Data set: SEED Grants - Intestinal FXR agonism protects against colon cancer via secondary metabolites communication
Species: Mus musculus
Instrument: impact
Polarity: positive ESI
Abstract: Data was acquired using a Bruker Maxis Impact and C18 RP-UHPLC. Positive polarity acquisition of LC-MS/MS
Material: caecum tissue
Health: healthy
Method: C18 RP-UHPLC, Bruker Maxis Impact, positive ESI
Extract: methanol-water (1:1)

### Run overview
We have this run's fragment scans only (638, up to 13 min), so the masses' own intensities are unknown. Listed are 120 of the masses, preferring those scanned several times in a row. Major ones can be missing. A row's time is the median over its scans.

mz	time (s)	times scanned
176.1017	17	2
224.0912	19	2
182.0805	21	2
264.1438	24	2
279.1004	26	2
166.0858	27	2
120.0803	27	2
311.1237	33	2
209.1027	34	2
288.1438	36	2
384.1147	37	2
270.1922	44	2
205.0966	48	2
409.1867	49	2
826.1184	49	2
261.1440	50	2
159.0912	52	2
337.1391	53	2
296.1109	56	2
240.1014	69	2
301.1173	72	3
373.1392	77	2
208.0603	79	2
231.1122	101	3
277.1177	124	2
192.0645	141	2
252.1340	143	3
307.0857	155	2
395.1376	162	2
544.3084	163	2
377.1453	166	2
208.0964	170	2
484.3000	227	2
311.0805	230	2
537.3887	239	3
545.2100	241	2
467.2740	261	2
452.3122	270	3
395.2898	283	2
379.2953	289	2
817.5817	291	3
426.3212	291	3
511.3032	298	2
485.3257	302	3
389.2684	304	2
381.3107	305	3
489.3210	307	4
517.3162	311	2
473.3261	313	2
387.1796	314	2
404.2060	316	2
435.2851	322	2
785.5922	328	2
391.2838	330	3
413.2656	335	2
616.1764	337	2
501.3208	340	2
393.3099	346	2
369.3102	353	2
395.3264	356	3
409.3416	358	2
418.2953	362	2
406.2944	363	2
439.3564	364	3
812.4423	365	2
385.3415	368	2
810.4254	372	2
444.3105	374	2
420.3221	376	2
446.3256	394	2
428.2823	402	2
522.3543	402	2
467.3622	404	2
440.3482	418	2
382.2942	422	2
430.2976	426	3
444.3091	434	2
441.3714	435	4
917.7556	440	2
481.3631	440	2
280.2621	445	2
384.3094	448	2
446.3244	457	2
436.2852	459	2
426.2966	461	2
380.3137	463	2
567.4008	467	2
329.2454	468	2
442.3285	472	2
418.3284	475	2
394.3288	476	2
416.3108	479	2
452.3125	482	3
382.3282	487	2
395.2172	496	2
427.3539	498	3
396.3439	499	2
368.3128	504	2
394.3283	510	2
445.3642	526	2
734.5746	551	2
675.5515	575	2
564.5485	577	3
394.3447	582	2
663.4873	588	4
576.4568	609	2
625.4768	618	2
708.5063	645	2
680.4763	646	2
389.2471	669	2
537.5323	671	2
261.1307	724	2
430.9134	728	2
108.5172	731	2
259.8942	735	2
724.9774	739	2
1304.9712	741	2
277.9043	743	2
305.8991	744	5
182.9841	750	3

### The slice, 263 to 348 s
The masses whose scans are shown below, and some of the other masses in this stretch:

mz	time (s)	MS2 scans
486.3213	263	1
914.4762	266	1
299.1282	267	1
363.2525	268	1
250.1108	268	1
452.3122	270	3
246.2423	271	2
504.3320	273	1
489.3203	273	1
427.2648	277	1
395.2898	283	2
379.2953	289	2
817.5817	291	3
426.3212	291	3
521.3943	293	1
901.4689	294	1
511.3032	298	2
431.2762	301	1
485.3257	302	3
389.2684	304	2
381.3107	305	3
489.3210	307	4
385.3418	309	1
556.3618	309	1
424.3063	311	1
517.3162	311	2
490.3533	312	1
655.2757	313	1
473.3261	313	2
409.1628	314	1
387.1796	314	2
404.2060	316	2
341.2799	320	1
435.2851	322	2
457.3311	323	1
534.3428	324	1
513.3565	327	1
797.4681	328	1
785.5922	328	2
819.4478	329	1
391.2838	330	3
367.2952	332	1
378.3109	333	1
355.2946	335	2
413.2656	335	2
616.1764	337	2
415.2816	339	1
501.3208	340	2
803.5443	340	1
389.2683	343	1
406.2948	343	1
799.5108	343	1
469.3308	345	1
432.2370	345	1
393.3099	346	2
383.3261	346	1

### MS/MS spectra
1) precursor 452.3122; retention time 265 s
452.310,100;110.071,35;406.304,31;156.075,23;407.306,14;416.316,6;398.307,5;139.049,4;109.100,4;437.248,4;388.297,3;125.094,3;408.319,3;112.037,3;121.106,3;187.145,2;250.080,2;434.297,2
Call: Ion formula probably C24H42N3O5+. Confidence 0.54.
Peak formulas, by exact mass:
  452.310 C24H42N3O5+ precursor
  434.297 C24H40N3O4+ loss of H2O
  408.319 C23H42N3O3+ loss of CO2
  406.304 C23H40N3O3+ loss of CH2O2
  388.297 C23H38N3O2+ loss of CH2O2 + H2O
  156.075 C6H10N3O2+
  139.049 C6H7N2O2+
  112.037 C5H6NO2+
  110.071 C5H8N3+
  109.100 C8H13+

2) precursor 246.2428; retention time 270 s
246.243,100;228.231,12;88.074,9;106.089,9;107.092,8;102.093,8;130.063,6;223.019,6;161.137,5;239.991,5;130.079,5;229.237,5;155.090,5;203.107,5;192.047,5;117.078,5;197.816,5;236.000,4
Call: Ion formula probably C14H32NO2+.

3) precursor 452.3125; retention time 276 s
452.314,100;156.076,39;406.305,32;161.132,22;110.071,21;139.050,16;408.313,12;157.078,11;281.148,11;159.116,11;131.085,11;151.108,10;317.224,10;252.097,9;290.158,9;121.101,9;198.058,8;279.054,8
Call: C24H42N3O5+; most likely C24H41N3O5 as [M+H]+. No structure assigned. This scan alone may not settle the call. Confidence 0.75.
Peak formulas, by exact mass:
  406.305 C23H40N3O3+ loss of CH2O2
  281.148 C14H21N2O4+
  252.097 C11H14N3O4+
  161.132 C12H17+
  159.116 C12H15+
  156.076 C6H10N3O2+
  151.108 C5H15N2O3+
  139.050 C6H7N2O2+
  131.085 C10H11+
  121.101 C9H13+
  110.071 C5H8N3+

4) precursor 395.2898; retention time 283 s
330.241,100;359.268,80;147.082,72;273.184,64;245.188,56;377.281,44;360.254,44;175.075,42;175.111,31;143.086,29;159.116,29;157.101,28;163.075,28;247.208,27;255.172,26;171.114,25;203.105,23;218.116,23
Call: Losses from the precursor: H2O to 377.281, H2O + NH3 to 360.254, 2 H2O to 359.268. Small ions: 157.101 C12H13+. No formula scored well. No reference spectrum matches.

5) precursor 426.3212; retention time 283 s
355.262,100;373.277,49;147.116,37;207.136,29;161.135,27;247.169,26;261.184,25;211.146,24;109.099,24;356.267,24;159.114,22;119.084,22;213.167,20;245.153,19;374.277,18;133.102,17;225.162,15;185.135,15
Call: [M+NH4]+ of C24H40O5; probably cholic acid, CC(CCC(=O)O)C1CCC2C3C(O)CC4CC(O)CCC4(C)C3CC(O)C12C or a near isomer. Confidence 0.76. Class: Steroids and steroid derivatives.
Ranked candidates for C24H40O5 [M+NH4]+:
  cholic acid, CC(CCC(=O)O)C1CCC2C3C(O)CC4CC(O)CCC4(C)C3CC(O)C12C 0.23
  avicholic acid, CC(CCC(=O)O)C1C(O)CC2C3C(O)CC4CC(O)CCC4(C)C3CCC21C 0.10
  CC(CCC(=O)O)C1CCC2C3C(O)CC4CC(O)CCC4(C)C3C(O)CC12C 0.04
  3a,7a,14a-(OH)3-5b-cholanic acid, CC(CCC(=O)O)C1CCC2(O)C3C(O)CC4CC(O)CCC4(C)C3CCC12C 0.04
  CC(CCC(=O)O)C1CC(O)C2C3CCC4CC(O)CCC4(C)C3C(O)CC12C 0.03
  something else 0.56
Peak formulas, by exact mass:
  355.262 C24H35O2+
  225.162 C17H21+
  211.146 C16H19+
  207.136 C13H19O2+
  147.116 C11H15+
  133.102 C10H13+
  119.084 C9H11+

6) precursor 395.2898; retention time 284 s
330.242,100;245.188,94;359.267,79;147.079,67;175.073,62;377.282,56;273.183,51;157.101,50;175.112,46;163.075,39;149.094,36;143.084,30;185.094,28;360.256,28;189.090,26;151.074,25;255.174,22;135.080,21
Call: Level 4: C22H38N2O4 | [M+H]+.
Peak formulas, by exact mass:
  359.267 C22H35N2O2+ loss of 2 H2O
  330.242 C21H32NO2+
  245.188 C17H25O+
  189.090 C12H13O2+
  185.094 C13H13O+
  175.112 C12H15O+
  175.073 C11H11O2+
  163.075 C10H11O2+
  157.101 C12H13+
  151.074 C9H11O2+
  149.094 C10H13O+
  147.079 C10H11O+
  143.084 C11H11+
  135.080 C9H11O+

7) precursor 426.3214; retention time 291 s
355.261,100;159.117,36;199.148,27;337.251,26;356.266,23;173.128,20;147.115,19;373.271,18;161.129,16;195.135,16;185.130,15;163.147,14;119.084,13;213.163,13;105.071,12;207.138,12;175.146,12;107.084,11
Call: [M+NH4]+ of C24H40O5; best candidate, uncertain: Muricholic acid, CC(CCC(=O)O)C1CCC2C3C(O)C(O)C4CC(O)CCC4(C)C3CCC12C. Confidence 0.68. Class: Steroids and steroid derivatives.
Ranked candidates for C24H40O5 [M+NH4]+:
  Muricholic acid, CC(CCC(=O)O)C1CCC2C3C(O)C(O)C4CC(O)CCC4(C)C3CCC12C 0.68
  CC(CCC(=O)O)C1CCC2C3C(O)CC4CC(O)CCC4(C)C3C(O)CC12C 0.05
  something else 0.27
Peak formulas, by exact mass:
  373.271 C24H37O3+ loss of 2 H2O + NH3
  355.261 C24H35O2+
  337.251 C24H33O+
  213.163 C16H21+
  207.138 C13H19O2+
  199.148 C15H19+
  195.135 C12H19O2+
  185.130 C14H17+
  163.147 C12H19+
  159.117 C12H15+
  119.084 C9H11+
  107.084 C8H11+

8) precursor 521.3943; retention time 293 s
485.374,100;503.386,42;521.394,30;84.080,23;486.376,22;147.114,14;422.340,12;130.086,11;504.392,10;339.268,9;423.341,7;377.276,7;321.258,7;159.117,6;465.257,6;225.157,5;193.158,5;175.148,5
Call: C30H53N2O5+; most likely C30H52N2O5 as [M+H]+. No structure assigned. Confidence 0.92. Class: Steroids and steroid derivatives.
Ranked candidates for C30H52N2O5 [M+H]+:
  CC(CCC(=O)NC(CCCCN)C(=O)O)C1CCC2C3C(O)CC4CCCCC4(C)C3CC(O)C12C (in silico) 0.14
  Lys-DCA, CC(CCC(=O)NC(CCCCN)C(=O)O)C1CCC2C3CCC4CC(O)CCC4(C)C3CC(O)C12C 0.07
  CC(CCC(=O)NCCCCC(N)C(=O)O)C1CCC2C3C(O)CC4CC(O)CCC4(C)C3CCC12C (in silico) 0.05
  something else 0.74
Peak formulas, by exact mass:
  521.394 C30H53N2O5+ precursor
  485.374 C30H49N2O3+ loss of 2 H2O
  423.341 C26H47O4+ loss of C4H6N2O
  422.340 C29H44NO+
  377.276 C22H37N2O3+
  225.157 C12H21N2O2+
  193.158 C13H21O+
  175.148 C13H19+
  159.117 C12H15+
  130.086 C6H12NO2+
  84.080 C5H10N+

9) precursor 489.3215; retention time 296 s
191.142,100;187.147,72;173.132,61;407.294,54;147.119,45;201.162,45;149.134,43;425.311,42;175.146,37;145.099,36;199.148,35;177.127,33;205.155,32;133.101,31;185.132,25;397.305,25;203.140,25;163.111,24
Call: C29H45O6+; most likely C29H44O6 as [M+H]+. No structure assigned. Confidence 0.87.
Ranked candidates for C29H44O6 [M+H]+:
  CC1(C)CCC2(C(=O)O)CCC3=C(CCC4C3(C)CCC3C4(C)CC(O)C(O)C3(C)C(=O)O)C2C1 0.15
  something else 0.85
Peak formulas, by exact mass:
  407.294 C28H39O2+
  397.305 C27H41O2+ loss of C2H4O4
  203.140 C14H19O+
  201.162 C15H21+
  199.148 C15H19+
  191.142 C13H19O+
  187.147 C14H19+
  185.132 C14H17+
  177.127 C12H17O+
  173.132 C13H17+
  163.111 C11H15O+
  145.099 C11H13+
  133.101 C10H13+

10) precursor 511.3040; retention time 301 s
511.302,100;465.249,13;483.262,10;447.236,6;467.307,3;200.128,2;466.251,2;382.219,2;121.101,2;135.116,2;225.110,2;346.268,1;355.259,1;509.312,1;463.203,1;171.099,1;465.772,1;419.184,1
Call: Ion formula probably C29H44NaO6+. This scan alone may not settle the call.

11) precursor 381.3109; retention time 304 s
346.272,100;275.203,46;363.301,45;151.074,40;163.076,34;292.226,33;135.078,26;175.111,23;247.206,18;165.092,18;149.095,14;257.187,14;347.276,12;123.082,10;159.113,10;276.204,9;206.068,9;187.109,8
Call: Ion formula probably C22H41N2O3+. Confidence 0.55.
Peak formulas, by exact mass:
  363.301 C22H39N2O2+ loss of H2O
  346.272 C22H36NO2+ loss of H2O + NH3
  292.226 C18H30NO2+ loss of C4H11NO
  257.187 C13H25N2O3+
  247.206 C17H27O+
  187.109 C13H15O+
  175.111 C12H15O+
  163.076 C10H11O2+
  159.113 C7H15N2O2+
  151.074 C9H11O2+
  149.095 C10H13O+

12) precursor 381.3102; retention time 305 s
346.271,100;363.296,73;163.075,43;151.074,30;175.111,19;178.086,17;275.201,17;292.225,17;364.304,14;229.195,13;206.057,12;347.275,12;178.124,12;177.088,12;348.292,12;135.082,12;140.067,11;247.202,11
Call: Ion formula probably C22H41N2O3+. Confidence 0.55.
Peak formulas, by exact mass:
  363.296 C22H39N2O2+ loss of H2O
  346.271 C22H36NO2+ loss of H2O + NH3
  292.225 C18H30NO2+ loss of C4H11NO
  247.202 C12H27N2O3+
  178.086 C10H12NO2+
  175.111 C12H15O+
  163.075 C10H11O2+
  151.074 C9H11O2+

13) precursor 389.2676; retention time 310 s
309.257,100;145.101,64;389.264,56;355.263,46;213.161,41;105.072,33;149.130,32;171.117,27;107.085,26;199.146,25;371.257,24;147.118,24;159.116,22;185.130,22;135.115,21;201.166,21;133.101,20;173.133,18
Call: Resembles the [M+H]+ spectrum of 12-Ketolithocholic acid (CC(CCC(=O)O)C1CCC2C3CCC4CC(O)CCC4(C)C3CC(=O)C12C, m/z 391.2843); the precursor differs by -H2. 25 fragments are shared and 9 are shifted. Ion C24H37O4+, neutral C24H36O4. Most simply two fewer hydrogens (one more ring or double bond), position undetermined. Treat the relationship as a lead only.
Peak formulas, by exact mass:
  389.264 C24H37O4+ precursor
  371.257 C24H35O3+ loss of H2O
  309.257 C23H33+ loss of CH4O4
  213.161 C16H21+
  199.146 C15H19+
  185.130 C14H17+
  171.117 C13H15+
  159.116 C12H15+
  149.130 C11H17+
  145.101 C11H13+
  135.115 C10H15+
  133.101 C10H13+
  107.085 C8H11+

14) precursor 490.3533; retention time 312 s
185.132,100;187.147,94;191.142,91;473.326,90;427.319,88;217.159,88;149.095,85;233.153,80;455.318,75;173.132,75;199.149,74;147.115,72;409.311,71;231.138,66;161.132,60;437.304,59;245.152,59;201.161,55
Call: C29H48NO5+; most likely C29H44O5 as [M+NH4]+. No structure assigned. Confidence 0.93.
Peak formulas, by exact mass:
  473.326 C29H45O5+ loss of NH3
  437.304 C29H41O3+ loss of 2 H2O + NH3
  427.319 C28H43O3+ loss of CH5NO2
  409.311 C28H41O2+
  245.152 C16H21O2+
  233.153 C15H21O2+
  231.138 C15H19O2+
  217.159 C15H21O+
  201.161 C15H21+
  191.142 C13H19O+
  187.147 C14H19+
  185.132 C14H17+
  173.132 C13H17+
  161.132 C12H17+
  149.095 C10H13O+
  147.115 C11H15+

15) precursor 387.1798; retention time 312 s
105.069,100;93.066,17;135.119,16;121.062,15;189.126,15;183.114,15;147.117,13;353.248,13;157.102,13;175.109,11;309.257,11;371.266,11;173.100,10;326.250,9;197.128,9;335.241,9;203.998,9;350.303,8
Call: Tentatively Cc1ccc(C2OC3COC(c4ccc(C)cc4)OC3C(C(O)CO)O2)cc1 or a related isomer (C22H26O6, [M+H]+).

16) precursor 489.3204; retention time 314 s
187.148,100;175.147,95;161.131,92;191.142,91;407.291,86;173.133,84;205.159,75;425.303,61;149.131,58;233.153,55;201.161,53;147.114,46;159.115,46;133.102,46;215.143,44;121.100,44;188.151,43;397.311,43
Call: C29H45O6+; most likely C29H44O6 as [M+H]+. No structure assigned. Confidence 0.88.
Ranked candidates for C29H44O6 [M+H]+:
  CC1(C)CCC2(C(=O)O)CCC3=C(CCC4C3(C)CCC3C4(C)CC(O)C(O)C3(C)C(=O)O)C2C1 0.15
  something else 0.85
Peak formulas, by exact mass:
  425.303 C28H41O3+ loss of CH2O2 + H2O
  407.291 C28H39O2+
  397.311 C27H41O2+ loss of C2H4O4
  233.153 C15H21O2+
  215.143 C15H19O+
  205.159 C14H21O+
  191.142 C13H19O+
  187.148 C14H19+
  175.147 C13H19+
  173.133 C13H17+
  161.131 C12H17+
  159.115 C12H15+
  149.131 C11H17+
  121.100 C9H13+

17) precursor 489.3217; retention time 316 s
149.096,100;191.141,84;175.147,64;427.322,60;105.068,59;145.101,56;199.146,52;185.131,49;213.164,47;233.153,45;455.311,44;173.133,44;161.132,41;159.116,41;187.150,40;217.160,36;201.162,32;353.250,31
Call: Ion formula probably C29H45O6+. Confidence 0.54.
Peak formulas, by exact mass:
  427.322 C28H43O3+ loss of CH2O3
  233.153 C15H21O2+
  213.164 C16H21+
  201.162 C15H21+
  199.146 C15H19+
  191.141 C13H19O+
  185.131 C14H17+
  175.147 C13H19+
  173.133 C13H17+
  161.132 C12H17+
  159.116 C12H15+
  149.096 C10H13O+
  145.101 C11H13+
  105.068 C8H9+

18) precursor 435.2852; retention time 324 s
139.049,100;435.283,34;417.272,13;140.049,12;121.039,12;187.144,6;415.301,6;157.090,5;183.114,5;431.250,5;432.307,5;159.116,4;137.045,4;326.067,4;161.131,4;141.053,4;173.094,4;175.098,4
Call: C24H39N2O5+; most likely C24H38N2O5 as [M+H]+. No structure assigned. This scan alone may not settle the call. Confidence 0.77.
Peak formulas, by exact mass:
  435.283 C24H39N2O5+ precursor
  417.272 C24H37N2O4+ loss of H2O
  187.144 C9H19N2O2+
  159.116 C12H15+
  140.049 C10H6N+
  139.049 C6H7N2O2+
  137.045 C4H9O5+
  121.039 C6H5N2O+

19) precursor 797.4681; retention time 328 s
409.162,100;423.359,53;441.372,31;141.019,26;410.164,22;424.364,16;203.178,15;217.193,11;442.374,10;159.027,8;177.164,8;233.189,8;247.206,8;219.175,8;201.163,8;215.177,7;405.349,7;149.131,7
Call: C42H69O14+; most likely C42H68O14 as [M+H]+. No structure assigned. Confidence 0.90.
Ranked candidates for C42H68O14 [M+H]+:
  Soyasaponin III, CC1(C)CC(O)C2(C)CCC3(C)C(=CCC4C5(C)CCC(OC6OC(C(=O)O)C(O)C(O)C6OC6OC(CO)C(O)C(O)C6O)C(C)(CO)C5CCC43C)C2C1 0.50
  CC1(C)CC2C3=CCC4C5(C)CCC(OC6OC(C(=O)O)C(O)C(O)C6OC6OC(CO)C(O)C(O)C6O)C(C)(CO)C5CCC4(C)C3(C)CCC2(C)CC1O 0.09
  CC1(C)CCC2(CO)C(O)CC3(C)C(=CCC4C5(C)CCC(OC6OC(C(=O)O)C(O)C(OC7OC(CO)C(O)C(O)C7O)C6O)C(C)(C)C5CCC43C)C2C1 0.05
  something else 0.36
Peak formulas, by exact mass:
  441.372 C30H49O2+
  423.359 C30H47O+
  409.162 C24H25O6+
  405.349 C30H45+
  247.206 C17H27O+
  233.189 C16H25O+
  219.175 C15H23O+
  217.193 C16H25+
  215.177 C16H23+
  203.178 C15H23+
  201.163 C15H21+
  177.164 C13H21+
  159.027 C6H7O5+
  149.131 C11H17+
  141.019 C6H5O4+

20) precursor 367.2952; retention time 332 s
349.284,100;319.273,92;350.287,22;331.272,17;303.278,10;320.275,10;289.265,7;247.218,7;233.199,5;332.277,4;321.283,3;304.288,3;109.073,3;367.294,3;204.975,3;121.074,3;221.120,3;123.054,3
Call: Ion formula probably C21H39N2O3+. Confidence 0.52.
Peak formulas, by exact mass:
  367.294 C21H39N2O3+ precursor
  349.284 C21H37N2O2+ loss of H2O
  331.272 C21H35N2O+ loss of 2 H2O
  319.273 C20H35N2O+ loss of CH4O2
  303.278 C20H35N2+ loss of CH2O2 + H2O
  233.199 C15H25N2+

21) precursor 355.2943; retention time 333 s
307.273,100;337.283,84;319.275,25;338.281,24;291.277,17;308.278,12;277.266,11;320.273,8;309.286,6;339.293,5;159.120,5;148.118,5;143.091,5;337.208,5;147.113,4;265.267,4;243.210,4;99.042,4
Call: C20H39N2O3+; most likely C20H38N2O3 as [M+H]+. No structure assigned. Confidence 0.88.
Peak formulas, by exact mass:
  337.283 C20H37N2O2+ loss of H2O
  319.275 C20H35N2O+ loss of 2 H2O
  309.286 C19H37N2O+ loss of CH2O2
  307.273 C19H35N2O+ loss of CH4O2
  291.277 C19H35N2+ loss of CH2O2 + H2O
  243.210 C18H27+
  147.113 C6H15N2O2+

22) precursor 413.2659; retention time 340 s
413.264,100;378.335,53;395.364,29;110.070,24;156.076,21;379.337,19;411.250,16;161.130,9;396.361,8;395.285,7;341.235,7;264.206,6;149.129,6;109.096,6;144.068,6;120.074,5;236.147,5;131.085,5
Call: Ion formula probably C24H38NaO4+. This scan alone may not settle the call.

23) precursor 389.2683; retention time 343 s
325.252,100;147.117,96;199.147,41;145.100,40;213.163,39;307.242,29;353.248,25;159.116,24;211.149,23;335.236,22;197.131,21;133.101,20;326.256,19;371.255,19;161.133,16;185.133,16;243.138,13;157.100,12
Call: [M+H]+ of C24H36O4; best candidate, uncertain: 3,12-Diketocholanic acid, CC(CCC(=O)O)C1CCC2C3CCC4CC(=O)CCC4(C)C3CC(=O)C12C. Confidence 0.69. Class: Steroids and steroid derivatives.
Ranked candidates for C24H36O4 [M+H]+:
  3,12-Diketocholanic acid, CC(CCC(=O)O)C1CCC2C3CCC4CC(=O)CCC4(C)C3CC(=O)C12C 0.69
  7,12-Dioxo-5beta-cholan-24-oic acid, CC(CCC(=O)O)C1CCC2C3C(=O)CC4CCCCC4(C)C3CC(=O)C12C 0.03
  something else 0.28
Peak formulas, by exact mass:
  371.255 C24H35O3+ loss of H2O
  353.248 C24H33O2+ loss of 2 H2O
  335.236 C24H31O+ loss of 3 H2O
  325.252 C23H33O+ loss of CH2O2 + H2O
  307.242 C23H31+
  243.138 C16H19O2+
  213.163 C16H21+
  211.149 C16H19+
  199.147 C15H19+
  197.131 C15H17+
  185.133 C14H17+
  159.116 C12H15+
  157.100 C12H13+
  147.117 C11H15+
  145.100 C11H13+
  133.101 C10H13+

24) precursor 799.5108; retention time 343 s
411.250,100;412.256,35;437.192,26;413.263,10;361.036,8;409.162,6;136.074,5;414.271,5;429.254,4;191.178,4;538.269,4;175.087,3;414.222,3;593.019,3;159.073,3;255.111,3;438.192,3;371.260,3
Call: Appears at about the same time as scan 23, and together they fit one molecule, C24H36O4, as [M+H]+ there and [2M+Na]+ here. So this ion is probably C48H72NaO8+.
Peak formulas, by exact mass:
  413.263 C24H38NaO4+
  191.178 C14H23+

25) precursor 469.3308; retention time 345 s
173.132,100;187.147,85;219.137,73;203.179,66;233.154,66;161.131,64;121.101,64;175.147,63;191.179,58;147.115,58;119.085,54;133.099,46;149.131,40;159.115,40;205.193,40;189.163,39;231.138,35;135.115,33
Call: Level 3: related to the [M+H-H2O]+ ion of 3-O-acetyl-11-hydroxy-beta-boswellic acid, CC(=O)OC1CCC2(C)C(CCC3(C)C2C(O)C=C2C4C(C)C(C)CCC4(C)CCC23C)C1(C)C(=O)O, with -C2H4 (-28.0313 Da). 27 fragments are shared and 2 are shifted. That gives C30H45O4+. The scaffold is a hypothesis.
Peak formulas, by exact mass:
  233.154 C15H21O2+
  231.138 C15H19O2+
  219.137 C14H19O2+
  205.193 C15H25+
  203.179 C15H23+
  191.179 C14H23+
  189.163 C14H21+
  187.147 C14H19+
  175.147 C13H19+
  173.132 C13H17+
  161.131 C12H17+
  159.115 C12H15+
  149.131 C11H17+
  147.115 C11H15+
  135.115 C10H15+
  133.099 C10H13+
  121.101 C9H13+
  119.085 C9H11+

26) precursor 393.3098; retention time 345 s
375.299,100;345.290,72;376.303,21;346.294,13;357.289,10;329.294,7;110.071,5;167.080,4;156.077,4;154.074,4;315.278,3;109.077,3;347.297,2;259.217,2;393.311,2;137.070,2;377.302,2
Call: Formula only (level 4): C23H40N2O3, [M+H]+.
Peak formulas, by exact mass:
  393.311 C23H41N2O3+ precursor
  375.299 C23H39N2O2+ loss of H2O
  357.289 C23H37N2O+ loss of 2 H2O
  345.290 C22H37N2O+ loss of CH4O2
  329.294 C22H37N2+ loss of CH2O2 + H2O
  167.080 C8H11N2O2+

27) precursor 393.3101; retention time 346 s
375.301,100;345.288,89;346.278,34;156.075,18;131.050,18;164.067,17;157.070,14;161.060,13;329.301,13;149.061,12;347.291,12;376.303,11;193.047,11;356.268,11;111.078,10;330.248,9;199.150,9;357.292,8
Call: Ion formula probably C21H42N2NaO3+. This ion alone may not settle the call.

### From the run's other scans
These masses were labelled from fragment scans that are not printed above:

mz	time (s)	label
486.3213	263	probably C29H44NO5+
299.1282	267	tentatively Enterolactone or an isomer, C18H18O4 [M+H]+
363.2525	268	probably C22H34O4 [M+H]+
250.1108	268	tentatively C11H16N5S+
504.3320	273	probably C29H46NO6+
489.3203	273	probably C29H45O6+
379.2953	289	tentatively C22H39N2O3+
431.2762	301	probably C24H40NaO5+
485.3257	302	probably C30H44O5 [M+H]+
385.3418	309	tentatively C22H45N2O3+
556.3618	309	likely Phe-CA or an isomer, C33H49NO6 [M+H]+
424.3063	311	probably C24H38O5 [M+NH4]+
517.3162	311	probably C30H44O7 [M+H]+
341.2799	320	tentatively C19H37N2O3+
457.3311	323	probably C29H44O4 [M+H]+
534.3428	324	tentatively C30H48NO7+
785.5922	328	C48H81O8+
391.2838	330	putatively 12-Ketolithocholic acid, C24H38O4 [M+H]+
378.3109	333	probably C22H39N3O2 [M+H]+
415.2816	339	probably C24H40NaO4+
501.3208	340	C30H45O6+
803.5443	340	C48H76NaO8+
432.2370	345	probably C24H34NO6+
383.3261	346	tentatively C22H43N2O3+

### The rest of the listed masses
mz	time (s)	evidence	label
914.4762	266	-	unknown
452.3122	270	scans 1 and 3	probably C24H41N3O5 [M+H]+
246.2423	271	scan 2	tentatively C14H32NO2+
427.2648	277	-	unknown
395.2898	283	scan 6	probably C22H38N2O4 [M+H]+
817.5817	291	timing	probably [2M+H]+ of the molecule that gives 426.3212 (likely cholic acid or an isomer)
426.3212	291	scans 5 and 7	likely cholic acid or an isomer, C24H40O5 [M+NH4]+
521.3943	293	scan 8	probably C30H52N2O5 [M+H]+
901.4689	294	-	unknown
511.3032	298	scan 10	tentatively C29H44NaO6+
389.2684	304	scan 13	probably C24H36O4 [M+H]+
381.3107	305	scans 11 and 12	tentatively C22H41N2O3+
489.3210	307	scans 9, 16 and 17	probably C29H44O6 [M+H]+
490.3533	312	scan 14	probably C29H44O5 [M+NH4]+
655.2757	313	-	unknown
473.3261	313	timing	probably [M+H]+ of the molecule that gives 490.3533 (C29H44O5)
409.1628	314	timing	probably [M+Na]+ of the molecule that gives 387.1796 (C22H26O6)
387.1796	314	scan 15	tentatively Cc1ccc(C2OC3COC(c4ccc(C)cc4)OC3C(C(O)CO)O2)cc1 or an isomer, C22H26O6 [M+H]+
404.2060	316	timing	probably [M+NH4]+ of the molecule that gives 387.1796 (C22H26O6)
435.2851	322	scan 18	probably C24H38N2O5 [M+H]+
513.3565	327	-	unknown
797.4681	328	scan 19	probably C42H68O14 [M+H]+
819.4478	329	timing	probably [M+Na]+ of the molecule that gives 797.4681 (C42H68O14)
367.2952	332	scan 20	tentatively C21H39N2O3+
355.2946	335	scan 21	probably C20H38N2O3 [M+H]+
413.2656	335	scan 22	tentatively C24H38NaO4+
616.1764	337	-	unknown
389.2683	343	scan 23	tentatively 3,12-Diketocholanic acid, C24H36O4 [M+H]+
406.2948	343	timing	probably [M+NH4]+ of the molecule that gives 389.2683 (tentatively 3,12-Diketocholanic acid)
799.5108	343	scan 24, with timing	probably [2M+Na]+ of the molecule that gives 389.2683 (tentatively 3,12-Diketocholanic acid)
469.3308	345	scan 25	C30H45O4+
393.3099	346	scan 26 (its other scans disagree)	probably C23H40N2O3 [M+H]+

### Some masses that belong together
- At 291 s, 2 masses probably come from one molecule, likely cholic acid or an isomer (C24H40O5): 426.3212 [M+NH4]+ and 817.5817 [2M+H]+.
- At 312 s, 2 masses probably come from one molecule, C29H44O5: 490.3533 [M+NH4]+ and 473.3261 [M+H]+.
- At 314 s, 3 masses probably come from one molecule, tentatively Cc1ccc(C2OC3COC(c4ccc(C)cc4)OC3C(C(O)CO)O2)cc1 or an isomer (C22H26O6): 387.1796 [M+H]+, 409.1628 [M+Na]+ and 404.2060 [M+NH4]+.
- At 328 s, 2 masses probably come from one molecule, C42H68O14: 797.4681 [M+H]+ and 819.4478 [M+Na]+.
- At 343 s, 3 masses probably come from one molecule, tentatively 3,12-Diketocholanic acid (C24H36O4): 389.2683 [M+H]+, 406.2948 [M+NH4]+ and 799.5108 [2M+Na]+.